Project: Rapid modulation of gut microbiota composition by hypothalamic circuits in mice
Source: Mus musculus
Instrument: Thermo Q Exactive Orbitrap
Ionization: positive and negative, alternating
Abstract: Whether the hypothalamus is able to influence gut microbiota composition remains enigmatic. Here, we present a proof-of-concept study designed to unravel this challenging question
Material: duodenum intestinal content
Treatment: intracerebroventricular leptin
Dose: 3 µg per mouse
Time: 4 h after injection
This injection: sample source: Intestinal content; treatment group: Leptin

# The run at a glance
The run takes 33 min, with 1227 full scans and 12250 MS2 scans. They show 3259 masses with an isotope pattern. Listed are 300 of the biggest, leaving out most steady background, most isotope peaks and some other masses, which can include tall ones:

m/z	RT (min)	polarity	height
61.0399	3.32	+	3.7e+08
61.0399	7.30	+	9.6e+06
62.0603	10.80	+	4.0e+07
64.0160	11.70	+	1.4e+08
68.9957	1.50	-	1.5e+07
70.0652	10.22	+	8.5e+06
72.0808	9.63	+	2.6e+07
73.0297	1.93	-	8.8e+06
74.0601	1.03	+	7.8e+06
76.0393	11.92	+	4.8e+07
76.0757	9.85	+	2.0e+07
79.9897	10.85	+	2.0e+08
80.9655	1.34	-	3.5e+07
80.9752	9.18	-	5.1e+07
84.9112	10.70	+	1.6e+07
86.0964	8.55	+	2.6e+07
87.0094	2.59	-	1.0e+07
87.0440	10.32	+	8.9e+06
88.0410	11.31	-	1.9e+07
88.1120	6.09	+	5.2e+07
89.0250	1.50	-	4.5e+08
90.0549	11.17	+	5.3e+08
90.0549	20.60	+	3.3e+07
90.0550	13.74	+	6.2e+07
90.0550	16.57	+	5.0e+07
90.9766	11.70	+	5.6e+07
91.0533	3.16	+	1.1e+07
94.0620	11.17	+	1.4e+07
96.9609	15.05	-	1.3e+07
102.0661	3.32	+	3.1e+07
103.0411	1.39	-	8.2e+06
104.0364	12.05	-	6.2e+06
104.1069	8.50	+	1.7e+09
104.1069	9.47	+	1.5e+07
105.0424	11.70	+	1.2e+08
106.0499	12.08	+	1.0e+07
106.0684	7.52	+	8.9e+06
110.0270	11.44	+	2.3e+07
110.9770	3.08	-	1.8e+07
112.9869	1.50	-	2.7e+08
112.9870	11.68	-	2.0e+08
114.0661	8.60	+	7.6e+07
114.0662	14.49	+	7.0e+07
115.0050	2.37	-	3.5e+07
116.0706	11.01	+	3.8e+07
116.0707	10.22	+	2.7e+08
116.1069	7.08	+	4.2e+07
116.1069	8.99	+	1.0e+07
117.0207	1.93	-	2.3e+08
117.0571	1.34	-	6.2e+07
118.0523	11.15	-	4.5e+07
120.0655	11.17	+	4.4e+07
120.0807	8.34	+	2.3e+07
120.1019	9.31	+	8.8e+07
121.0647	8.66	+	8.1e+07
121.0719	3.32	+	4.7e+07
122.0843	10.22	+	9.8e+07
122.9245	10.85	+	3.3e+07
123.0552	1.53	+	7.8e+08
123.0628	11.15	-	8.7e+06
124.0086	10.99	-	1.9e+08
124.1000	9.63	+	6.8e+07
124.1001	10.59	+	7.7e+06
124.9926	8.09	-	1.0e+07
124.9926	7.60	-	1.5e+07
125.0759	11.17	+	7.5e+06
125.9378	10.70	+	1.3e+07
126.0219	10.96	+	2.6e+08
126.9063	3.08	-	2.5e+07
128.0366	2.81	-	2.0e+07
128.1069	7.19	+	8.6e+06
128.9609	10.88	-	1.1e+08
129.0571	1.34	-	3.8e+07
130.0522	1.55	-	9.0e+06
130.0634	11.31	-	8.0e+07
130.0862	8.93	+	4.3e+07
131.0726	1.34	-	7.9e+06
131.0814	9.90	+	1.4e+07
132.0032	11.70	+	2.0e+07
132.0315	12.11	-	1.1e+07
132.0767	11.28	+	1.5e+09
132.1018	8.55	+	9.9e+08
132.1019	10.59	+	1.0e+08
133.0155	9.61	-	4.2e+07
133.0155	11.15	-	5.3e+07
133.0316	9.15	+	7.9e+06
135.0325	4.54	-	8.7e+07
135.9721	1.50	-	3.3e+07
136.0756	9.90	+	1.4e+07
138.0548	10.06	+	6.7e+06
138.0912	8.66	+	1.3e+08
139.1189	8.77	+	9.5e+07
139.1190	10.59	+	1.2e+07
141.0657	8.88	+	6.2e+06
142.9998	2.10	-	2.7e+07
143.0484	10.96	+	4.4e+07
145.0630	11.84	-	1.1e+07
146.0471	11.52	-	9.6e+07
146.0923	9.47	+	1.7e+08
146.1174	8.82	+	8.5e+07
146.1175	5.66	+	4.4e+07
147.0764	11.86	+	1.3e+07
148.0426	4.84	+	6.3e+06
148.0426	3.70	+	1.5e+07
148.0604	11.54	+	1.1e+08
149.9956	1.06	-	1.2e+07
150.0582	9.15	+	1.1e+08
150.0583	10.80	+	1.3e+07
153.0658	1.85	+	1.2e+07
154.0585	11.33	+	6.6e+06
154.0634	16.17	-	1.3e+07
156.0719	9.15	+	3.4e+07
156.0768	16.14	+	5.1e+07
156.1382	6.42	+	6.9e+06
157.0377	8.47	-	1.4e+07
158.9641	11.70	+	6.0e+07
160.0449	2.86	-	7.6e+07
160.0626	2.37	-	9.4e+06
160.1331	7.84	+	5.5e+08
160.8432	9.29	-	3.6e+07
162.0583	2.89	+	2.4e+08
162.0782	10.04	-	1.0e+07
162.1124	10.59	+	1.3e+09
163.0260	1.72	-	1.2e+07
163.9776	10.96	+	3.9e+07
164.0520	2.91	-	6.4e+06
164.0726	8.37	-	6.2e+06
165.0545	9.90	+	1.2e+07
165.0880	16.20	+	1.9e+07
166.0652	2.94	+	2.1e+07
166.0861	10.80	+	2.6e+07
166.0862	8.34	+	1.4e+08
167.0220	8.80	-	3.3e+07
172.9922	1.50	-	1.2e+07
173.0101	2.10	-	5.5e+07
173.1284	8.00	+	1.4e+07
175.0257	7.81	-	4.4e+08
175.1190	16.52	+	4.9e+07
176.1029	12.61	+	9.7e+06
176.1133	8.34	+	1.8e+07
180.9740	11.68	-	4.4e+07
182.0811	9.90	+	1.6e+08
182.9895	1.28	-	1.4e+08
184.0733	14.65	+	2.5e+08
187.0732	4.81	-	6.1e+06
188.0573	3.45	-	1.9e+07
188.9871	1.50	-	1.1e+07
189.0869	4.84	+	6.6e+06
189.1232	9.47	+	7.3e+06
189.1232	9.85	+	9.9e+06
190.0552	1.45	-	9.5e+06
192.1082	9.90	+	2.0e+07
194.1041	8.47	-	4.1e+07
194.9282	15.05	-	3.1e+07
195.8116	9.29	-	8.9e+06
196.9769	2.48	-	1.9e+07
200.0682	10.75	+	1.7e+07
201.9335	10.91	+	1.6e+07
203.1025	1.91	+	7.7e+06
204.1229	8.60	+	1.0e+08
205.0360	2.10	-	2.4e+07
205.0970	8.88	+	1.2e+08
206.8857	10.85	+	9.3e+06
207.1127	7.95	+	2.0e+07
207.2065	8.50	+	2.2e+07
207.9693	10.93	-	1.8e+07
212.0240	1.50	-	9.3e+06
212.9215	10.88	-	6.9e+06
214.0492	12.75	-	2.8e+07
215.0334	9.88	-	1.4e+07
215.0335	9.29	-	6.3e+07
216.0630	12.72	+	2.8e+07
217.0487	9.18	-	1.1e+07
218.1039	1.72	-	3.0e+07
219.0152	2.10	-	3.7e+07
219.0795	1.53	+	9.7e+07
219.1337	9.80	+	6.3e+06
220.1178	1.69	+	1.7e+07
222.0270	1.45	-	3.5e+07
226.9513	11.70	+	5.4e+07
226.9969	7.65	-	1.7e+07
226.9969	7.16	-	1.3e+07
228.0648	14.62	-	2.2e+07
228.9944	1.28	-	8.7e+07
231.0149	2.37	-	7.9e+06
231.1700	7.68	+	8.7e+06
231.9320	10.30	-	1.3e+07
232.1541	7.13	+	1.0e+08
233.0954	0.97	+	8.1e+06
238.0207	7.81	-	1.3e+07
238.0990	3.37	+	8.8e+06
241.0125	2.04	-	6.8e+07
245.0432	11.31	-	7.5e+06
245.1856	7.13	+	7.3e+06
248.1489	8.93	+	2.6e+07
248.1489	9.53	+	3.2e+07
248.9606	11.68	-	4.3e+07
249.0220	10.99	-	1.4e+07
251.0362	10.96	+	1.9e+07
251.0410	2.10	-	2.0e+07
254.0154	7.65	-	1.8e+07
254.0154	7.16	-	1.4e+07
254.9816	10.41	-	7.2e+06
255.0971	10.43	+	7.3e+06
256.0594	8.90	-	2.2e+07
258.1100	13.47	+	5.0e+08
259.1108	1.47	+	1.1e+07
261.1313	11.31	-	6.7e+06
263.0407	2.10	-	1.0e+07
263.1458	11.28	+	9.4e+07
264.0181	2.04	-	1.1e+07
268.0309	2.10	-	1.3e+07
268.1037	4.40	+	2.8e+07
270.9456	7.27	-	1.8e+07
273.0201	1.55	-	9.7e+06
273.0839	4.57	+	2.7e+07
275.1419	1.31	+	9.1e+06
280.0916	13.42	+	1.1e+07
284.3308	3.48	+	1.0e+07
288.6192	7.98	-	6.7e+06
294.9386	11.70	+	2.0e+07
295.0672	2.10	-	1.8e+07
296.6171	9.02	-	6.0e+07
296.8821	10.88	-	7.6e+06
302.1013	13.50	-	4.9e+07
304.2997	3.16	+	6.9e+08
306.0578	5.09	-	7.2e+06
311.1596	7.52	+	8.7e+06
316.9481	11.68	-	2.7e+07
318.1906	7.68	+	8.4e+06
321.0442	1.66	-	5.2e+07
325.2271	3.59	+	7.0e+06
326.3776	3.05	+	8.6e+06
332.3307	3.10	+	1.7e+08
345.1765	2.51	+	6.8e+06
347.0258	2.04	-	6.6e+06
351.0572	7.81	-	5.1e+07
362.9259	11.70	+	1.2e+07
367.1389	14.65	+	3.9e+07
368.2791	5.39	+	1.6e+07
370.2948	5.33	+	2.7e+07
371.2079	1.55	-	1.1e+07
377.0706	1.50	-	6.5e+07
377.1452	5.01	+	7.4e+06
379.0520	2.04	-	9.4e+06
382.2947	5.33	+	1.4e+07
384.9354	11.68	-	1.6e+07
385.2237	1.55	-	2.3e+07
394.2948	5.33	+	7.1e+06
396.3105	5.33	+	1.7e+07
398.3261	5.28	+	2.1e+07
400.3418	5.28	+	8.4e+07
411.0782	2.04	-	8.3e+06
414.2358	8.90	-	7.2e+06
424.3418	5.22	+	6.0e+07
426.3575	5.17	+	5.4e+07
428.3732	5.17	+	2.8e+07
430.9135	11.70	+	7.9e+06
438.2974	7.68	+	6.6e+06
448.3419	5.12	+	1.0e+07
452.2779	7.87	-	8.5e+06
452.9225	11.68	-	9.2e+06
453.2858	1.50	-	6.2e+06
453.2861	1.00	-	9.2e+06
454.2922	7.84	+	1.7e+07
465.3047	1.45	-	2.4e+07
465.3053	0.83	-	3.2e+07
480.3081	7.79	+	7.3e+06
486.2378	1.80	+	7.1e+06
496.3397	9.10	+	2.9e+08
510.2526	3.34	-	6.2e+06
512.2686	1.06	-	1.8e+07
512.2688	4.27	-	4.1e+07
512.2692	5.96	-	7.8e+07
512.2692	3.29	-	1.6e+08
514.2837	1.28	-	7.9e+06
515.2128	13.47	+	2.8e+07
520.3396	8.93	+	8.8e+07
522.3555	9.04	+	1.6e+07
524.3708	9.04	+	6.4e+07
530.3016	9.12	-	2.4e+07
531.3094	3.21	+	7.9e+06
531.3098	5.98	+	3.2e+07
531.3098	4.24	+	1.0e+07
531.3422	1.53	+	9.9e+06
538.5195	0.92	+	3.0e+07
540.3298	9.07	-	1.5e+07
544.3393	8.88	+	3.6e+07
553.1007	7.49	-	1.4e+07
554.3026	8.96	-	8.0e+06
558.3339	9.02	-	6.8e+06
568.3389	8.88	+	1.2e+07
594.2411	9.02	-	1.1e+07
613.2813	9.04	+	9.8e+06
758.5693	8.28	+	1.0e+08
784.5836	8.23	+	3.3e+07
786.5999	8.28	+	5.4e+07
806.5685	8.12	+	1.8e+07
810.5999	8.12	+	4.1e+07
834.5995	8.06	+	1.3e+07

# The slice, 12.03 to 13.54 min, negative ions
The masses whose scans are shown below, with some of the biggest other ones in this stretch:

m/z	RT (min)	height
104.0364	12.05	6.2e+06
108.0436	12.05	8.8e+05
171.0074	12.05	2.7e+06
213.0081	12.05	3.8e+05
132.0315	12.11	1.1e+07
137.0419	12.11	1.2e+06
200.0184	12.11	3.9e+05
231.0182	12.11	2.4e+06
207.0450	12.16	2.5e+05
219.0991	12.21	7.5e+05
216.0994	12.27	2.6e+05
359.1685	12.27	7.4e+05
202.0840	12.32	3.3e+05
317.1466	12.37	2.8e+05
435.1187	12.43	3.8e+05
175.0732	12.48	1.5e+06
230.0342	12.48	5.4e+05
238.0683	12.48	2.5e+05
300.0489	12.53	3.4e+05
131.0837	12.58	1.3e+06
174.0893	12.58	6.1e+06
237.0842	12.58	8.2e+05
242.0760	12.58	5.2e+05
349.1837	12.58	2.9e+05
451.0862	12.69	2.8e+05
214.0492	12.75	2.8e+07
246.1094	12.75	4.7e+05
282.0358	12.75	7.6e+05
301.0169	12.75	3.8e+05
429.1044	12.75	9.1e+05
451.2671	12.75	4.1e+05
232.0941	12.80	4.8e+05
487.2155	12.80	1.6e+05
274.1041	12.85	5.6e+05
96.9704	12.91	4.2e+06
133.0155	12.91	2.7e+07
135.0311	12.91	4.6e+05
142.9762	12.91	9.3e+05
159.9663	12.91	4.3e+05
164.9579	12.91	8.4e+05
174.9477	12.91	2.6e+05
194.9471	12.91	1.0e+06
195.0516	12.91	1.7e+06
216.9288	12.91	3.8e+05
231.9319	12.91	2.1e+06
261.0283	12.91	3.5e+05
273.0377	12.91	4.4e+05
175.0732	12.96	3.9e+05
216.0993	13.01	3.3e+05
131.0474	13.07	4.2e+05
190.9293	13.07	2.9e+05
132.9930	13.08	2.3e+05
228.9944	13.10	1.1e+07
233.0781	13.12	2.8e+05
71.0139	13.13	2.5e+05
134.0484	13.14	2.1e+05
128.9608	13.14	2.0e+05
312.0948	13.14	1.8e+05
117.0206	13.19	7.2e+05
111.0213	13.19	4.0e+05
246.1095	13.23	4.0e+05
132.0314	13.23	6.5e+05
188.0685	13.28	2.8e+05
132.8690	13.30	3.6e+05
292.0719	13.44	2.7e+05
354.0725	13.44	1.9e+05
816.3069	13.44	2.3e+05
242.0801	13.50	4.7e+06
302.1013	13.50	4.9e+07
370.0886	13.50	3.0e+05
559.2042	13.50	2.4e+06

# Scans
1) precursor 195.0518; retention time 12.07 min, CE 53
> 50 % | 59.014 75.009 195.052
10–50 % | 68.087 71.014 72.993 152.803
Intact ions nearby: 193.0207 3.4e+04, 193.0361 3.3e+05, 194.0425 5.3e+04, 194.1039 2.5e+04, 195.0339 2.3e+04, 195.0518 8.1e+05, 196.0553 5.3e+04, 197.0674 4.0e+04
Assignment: Ion formula C6H11O7-; adduct and structure open.
Assigned peaks: 59.014: C2H3O2-; 71.014: C3H3O2-; 72.993: C2HO3-; 75.009: C2H3O3-; 195.052: C6H11O7- precursor

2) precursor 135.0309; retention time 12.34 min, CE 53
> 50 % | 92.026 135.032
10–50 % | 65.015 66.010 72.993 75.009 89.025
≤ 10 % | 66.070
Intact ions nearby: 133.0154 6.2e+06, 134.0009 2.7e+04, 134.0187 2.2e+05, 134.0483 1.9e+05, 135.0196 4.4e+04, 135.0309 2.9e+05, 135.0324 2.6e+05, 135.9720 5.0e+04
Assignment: Ion formula C5H3N4O-; adduct and structure open.
Assigned peaks: 65.015: C3HN2- (loss of C2H2N2O); 92.026: C4H2N3- (loss of HNCO); 135.032: C5H3N4O- precursor

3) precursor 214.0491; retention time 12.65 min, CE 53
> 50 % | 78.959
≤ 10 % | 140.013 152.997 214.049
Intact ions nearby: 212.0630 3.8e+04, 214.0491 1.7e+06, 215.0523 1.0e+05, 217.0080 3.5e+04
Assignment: [M-H]- of C5H14NO6P, probably glycerol-3-phosphoethanolamine, NCCOP(=O)(O)OCC(O)CO. Likely class: Glycerophospholipids.
Assigned peaks: 78.959: O3P- metaphosphate; 214.049: C5H13NO6P- precursor
Ranked candidates for C5H14NO6P [M-H]-: glycerol-3-phosphoethanolamine, NCCOP(=O)(O)OCC(O)CO, p=0.77; NCCOP(=O)(O)OC(CO)CO (in silico), p=0.03; none of these, p=0.20

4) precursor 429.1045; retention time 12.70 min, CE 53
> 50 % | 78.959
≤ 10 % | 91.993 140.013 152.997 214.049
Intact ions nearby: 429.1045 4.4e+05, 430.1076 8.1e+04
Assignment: Elutes with scan 3, and the two masses fit one molecule, C5H14NO6P, as [M-H]- there and [2M-H]- here. So this ion is probably C10H27N2O12P2-.
Assigned peaks: 78.959: O3P-; 214.049: C5H13NO6P-

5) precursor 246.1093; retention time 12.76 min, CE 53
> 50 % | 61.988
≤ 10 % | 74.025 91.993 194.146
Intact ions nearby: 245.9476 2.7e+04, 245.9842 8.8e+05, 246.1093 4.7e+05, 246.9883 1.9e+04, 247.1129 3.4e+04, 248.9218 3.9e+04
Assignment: Ion formula C9H16N3O5-; adduct and structure open.

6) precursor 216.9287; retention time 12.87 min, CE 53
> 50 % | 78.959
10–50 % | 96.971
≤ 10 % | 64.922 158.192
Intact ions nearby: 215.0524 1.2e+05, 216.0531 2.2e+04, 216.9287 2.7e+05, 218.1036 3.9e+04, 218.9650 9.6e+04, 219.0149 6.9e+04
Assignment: Reads as inorganic or metal-containing ion.

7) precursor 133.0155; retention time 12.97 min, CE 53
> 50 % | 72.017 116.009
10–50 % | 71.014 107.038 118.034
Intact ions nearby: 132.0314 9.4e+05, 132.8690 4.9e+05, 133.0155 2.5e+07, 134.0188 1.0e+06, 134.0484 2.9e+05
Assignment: Best ion formula, uncertain: C5HN4O-. A better scan would help confirm this. Some main peaks are unassigned, so the spectrum may be mixed.

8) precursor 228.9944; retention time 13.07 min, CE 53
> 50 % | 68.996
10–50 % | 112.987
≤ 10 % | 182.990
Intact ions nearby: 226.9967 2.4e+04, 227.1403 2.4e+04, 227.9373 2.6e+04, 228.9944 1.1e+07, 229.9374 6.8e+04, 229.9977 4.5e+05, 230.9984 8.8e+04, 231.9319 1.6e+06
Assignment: Best ion formula, uncertain: C4H3F6O4-.
Assigned peaks: 68.996: CF3-; 182.990: C3HF6O2- (loss of CH2O2)

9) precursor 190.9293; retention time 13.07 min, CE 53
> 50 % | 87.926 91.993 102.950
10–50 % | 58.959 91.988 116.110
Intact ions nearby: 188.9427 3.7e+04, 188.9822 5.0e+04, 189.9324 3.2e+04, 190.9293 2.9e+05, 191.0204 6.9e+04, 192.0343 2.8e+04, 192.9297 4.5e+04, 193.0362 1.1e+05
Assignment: Reads as inorganic or metal-containing ion.

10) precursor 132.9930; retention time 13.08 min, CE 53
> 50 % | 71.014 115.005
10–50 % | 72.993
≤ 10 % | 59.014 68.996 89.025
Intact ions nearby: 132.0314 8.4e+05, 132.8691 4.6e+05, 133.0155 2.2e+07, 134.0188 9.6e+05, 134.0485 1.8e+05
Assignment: Low-mass fragments fit 71.014 C3H3O2-. The spectrum may be mixed.

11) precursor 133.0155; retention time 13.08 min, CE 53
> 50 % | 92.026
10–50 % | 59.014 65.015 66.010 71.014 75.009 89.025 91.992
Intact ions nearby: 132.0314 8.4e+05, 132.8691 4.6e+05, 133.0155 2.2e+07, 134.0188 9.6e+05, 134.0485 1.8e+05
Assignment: Best ion formula, uncertain: C5HN4O-. Some main peaks are unassigned, so the spectrum may be mixed.

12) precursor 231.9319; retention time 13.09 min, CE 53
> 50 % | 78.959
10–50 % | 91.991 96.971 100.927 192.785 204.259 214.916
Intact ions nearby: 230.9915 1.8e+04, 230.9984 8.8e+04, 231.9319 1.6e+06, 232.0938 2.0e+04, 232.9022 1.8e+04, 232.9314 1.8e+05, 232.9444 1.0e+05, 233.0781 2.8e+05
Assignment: Reads as inorganic or metal-containing ion.

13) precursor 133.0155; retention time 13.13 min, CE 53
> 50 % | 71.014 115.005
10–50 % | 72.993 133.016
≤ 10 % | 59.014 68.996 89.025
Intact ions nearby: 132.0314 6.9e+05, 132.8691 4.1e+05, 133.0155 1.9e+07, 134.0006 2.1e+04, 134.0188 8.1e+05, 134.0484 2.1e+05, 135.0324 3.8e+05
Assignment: Best ion formula, uncertain: C5HN4O-. A better scan would help confirm this.

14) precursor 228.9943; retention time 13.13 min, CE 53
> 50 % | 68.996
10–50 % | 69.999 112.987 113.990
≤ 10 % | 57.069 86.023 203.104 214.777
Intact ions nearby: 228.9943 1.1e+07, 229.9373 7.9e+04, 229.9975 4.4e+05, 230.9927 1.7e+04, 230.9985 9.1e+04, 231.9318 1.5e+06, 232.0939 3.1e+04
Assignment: Best ion formula, uncertain: C4H3F6O4-. A better scan would help confirm this.
Assigned peaks: 68.996: CF3-

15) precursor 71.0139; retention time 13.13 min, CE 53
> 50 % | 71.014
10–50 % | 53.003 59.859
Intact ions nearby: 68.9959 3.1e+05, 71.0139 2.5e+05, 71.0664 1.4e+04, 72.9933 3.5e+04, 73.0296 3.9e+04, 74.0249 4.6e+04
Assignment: Best ion formula, uncertain: C3H3O2-. May be an in-source fragment.
Assigned peaks: 53.003: C3HO- (loss of H2O); 71.014: C3H3O2- precursor

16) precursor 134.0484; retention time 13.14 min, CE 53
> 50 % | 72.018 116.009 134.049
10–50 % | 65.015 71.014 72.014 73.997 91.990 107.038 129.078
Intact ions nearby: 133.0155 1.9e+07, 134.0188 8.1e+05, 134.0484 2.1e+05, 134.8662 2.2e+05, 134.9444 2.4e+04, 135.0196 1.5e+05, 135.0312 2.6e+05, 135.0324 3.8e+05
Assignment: Neutral losses: HCN to 107.038. The spectrum may be mixed.

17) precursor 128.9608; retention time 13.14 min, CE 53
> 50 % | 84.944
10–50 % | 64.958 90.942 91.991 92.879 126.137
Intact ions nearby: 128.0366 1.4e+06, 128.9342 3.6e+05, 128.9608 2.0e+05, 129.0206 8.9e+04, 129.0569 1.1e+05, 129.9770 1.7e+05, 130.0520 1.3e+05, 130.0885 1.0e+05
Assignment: Reads as inorganic or metal-containing ion. A better scan would help confirm this. The spectrum may be mixed.

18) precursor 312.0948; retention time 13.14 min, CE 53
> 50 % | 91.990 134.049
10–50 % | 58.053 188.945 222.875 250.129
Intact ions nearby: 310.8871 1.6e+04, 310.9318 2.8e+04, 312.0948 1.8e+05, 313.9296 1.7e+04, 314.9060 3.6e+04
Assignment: Tentatively Adenosine, Nc1ncnc2c1ncn2C1OC(CO)C(O)C1O (C10H13N5O4, [M+HCOO]-).
Assigned peaks: 134.049: C7H6N2O-•
Ranked candidates for C10H13N5O4 [M+HCOO]-: Adenosine, Nc1ncnc2c1ncn2C1OC(CO)C(O)C1O, p=0.56; none of these, p=0.44

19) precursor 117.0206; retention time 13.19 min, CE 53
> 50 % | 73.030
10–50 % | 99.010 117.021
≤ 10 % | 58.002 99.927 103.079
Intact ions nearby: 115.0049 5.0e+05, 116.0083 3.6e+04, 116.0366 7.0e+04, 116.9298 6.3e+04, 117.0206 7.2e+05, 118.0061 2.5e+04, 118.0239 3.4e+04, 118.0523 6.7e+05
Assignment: Ion formula C5HN4-; adduct and structure open. Another ion of the same compound would help confirm this.

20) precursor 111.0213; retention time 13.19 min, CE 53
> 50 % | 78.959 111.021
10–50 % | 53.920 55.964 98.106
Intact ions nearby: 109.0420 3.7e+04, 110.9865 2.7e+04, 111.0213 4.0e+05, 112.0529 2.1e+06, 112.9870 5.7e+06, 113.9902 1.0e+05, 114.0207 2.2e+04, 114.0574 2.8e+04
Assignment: Reads as inorganic or metal-containing ion.

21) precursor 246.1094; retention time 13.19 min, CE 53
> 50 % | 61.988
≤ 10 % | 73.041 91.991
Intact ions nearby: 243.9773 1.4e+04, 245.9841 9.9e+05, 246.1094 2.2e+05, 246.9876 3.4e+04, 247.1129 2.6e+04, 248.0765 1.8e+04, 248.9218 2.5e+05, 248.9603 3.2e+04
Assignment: Ion formula C9H16N3O5-; adduct and structure open.
Assigned peaks: 73.041: C2H5N2O-

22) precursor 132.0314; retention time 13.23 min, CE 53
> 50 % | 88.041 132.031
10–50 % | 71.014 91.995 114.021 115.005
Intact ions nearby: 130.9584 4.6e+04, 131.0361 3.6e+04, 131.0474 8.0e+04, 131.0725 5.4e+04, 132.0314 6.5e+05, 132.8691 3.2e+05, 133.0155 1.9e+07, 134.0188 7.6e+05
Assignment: Neutral losses: NH3 to 115.005, H2O to 114.021, CO2 to 88.041. Low-mass fragments fit 88.041 C3H6NO2-, 71.014 C3H3O2-.

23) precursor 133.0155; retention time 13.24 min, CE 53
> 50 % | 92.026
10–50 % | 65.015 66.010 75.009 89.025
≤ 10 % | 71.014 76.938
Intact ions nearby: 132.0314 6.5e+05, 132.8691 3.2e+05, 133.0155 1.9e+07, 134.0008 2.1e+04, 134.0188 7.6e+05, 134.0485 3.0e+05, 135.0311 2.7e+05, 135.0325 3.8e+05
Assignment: Best ion formula, uncertain: C5HN4O-. Some main peaks are unassigned, so the spectrum may be mixed.

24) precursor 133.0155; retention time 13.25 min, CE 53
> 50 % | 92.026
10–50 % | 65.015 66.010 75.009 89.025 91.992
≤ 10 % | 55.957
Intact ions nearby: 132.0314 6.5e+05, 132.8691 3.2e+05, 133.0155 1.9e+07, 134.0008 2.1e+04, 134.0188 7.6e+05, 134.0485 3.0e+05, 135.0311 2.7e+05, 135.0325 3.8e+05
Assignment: Best ion formula, uncertain: C5HN4O-. Some main peaks are unassigned, so the spectrum may be mixed.

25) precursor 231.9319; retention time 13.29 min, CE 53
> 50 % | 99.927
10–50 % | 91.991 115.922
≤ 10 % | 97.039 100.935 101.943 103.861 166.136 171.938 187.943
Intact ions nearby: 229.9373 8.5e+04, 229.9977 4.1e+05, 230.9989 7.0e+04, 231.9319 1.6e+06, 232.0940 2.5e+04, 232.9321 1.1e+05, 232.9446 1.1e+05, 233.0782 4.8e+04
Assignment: Reads as inorganic or metal-containing ion.

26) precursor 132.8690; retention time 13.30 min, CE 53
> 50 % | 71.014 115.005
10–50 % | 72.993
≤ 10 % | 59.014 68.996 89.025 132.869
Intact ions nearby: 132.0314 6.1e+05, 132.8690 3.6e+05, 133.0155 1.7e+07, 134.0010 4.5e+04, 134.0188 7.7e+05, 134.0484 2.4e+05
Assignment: Not annotated. The spectrum may be mixed.

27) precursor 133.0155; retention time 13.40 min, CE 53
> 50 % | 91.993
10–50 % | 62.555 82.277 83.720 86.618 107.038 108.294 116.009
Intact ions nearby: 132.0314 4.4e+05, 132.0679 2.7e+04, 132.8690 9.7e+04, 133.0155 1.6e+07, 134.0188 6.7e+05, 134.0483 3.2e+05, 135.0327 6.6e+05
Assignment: Best ion formula, uncertain: C5HN4O-. A better scan would help confirm this. Some main peaks are unassigned, so the spectrum may be mixed.

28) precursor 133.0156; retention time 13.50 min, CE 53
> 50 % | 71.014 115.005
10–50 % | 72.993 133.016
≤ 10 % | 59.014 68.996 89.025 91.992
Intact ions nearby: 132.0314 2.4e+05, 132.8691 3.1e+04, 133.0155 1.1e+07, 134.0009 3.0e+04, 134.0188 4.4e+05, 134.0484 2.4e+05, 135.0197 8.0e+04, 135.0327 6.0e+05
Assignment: Best ion formula, uncertain: C5HN4O-. A better scan would help confirm this.

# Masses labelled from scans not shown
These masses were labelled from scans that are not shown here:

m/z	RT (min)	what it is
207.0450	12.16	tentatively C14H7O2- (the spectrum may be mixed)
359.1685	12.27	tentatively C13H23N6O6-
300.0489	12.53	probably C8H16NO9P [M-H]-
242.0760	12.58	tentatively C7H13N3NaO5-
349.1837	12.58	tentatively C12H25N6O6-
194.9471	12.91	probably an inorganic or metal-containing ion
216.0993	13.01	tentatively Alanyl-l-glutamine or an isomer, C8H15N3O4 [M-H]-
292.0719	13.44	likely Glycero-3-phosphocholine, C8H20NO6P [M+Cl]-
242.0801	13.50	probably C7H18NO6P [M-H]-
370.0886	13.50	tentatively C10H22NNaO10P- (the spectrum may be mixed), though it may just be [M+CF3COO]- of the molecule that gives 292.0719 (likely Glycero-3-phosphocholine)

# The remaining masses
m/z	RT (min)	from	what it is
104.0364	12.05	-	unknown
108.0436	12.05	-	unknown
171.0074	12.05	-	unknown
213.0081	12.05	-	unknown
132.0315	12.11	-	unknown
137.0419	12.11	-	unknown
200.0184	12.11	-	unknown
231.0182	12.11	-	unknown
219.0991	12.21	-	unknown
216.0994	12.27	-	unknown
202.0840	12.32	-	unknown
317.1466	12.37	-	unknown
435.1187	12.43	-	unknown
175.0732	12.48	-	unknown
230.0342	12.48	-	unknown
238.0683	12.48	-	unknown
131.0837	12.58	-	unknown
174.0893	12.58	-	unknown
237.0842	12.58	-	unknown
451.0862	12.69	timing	probably [2M+Na-2H]- of the molecule that gives 214.0492 (likely glycerol-3-phosphoethanolamine)
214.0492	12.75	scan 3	likely glycerol-3-phosphoethanolamine, C5H14NO6P [M-H]-
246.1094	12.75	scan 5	C9H16N3O5-
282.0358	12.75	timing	probably [M-H+HCOONa]- of the molecule that gives 214.0492 (likely glycerol-3-phosphoethanolamine)
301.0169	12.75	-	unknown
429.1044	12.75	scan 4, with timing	probably [2M-H]- of the molecule that gives 214.0492 (likely glycerol-3-phosphoethanolamine)
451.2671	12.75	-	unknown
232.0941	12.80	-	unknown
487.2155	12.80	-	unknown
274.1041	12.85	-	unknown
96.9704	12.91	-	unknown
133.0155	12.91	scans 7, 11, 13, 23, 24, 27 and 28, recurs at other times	tentatively C5HN4O- (the spectrum may be mixed) (perhaps background, or a peak's tail)
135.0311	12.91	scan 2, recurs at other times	C5H3N4O- (perhaps background, or a peak's tail)
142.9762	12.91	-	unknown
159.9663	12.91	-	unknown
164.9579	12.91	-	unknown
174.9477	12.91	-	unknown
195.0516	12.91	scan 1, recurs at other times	C6H11O7- (perhaps background, or a peak's tail)
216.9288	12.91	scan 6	probably an inorganic or metal-containing ion
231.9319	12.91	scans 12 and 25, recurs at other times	probably an inorganic or metal-containing ion (perhaps background, or a peak's tail)
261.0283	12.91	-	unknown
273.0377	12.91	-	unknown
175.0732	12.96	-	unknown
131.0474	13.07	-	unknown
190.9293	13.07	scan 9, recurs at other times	probably an inorganic or metal-containing ion (perhaps background, or a peak's tail)
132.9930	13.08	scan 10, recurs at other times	unknown (perhaps background, or a peak's tail)
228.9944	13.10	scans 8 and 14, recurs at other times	tentatively C4H3F6O4- (perhaps background, or a peak's tail)
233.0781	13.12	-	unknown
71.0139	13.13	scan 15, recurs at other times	tentatively C3H3O2- (perhaps background, or a peak's tail)
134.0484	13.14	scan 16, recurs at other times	unknown (perhaps background, or a peak's tail)
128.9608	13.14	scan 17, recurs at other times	probably an inorganic or metal-containing ion (perhaps background, or a peak's tail)
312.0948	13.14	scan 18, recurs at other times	tentatively Adenosine, C10H13N5O4 [M+HCOO]- (perhaps background, or a peak's tail)
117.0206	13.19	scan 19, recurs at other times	probably C5HN4- (perhaps background, or a peak's tail)
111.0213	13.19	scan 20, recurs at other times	probably an inorganic or metal-containing ion (perhaps background, or a peak's tail)
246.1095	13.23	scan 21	C9H16N3O5-
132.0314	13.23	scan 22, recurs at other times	unknown (perhaps background, or a peak's tail)
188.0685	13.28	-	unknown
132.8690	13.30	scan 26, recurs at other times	unknown (perhaps background, or a peak's tail)
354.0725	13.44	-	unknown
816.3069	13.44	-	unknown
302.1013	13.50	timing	probably [M+HCOO]- of the molecule that gives 292.0719 (likely Glycero-3-phosphocholine)
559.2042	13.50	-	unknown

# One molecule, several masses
- At 12.75 min, 4 masses probably come from one molecule, likely glycerol-3-phosphoethanolamine (C5H14NO6P): 214.0492 [M-H]-, 282.0358 [M-H+HCOONa]-, 429.1044 [2M-H]- and 451.0862 [2M+Na-2H]-.
- At 13.44 min, 2 masses probably come from one molecule, likely Glycero-3-phosphocholine (C8H20NO6P): 292.0719 [M+Cl]- and 302.1013 [M+HCOO]-.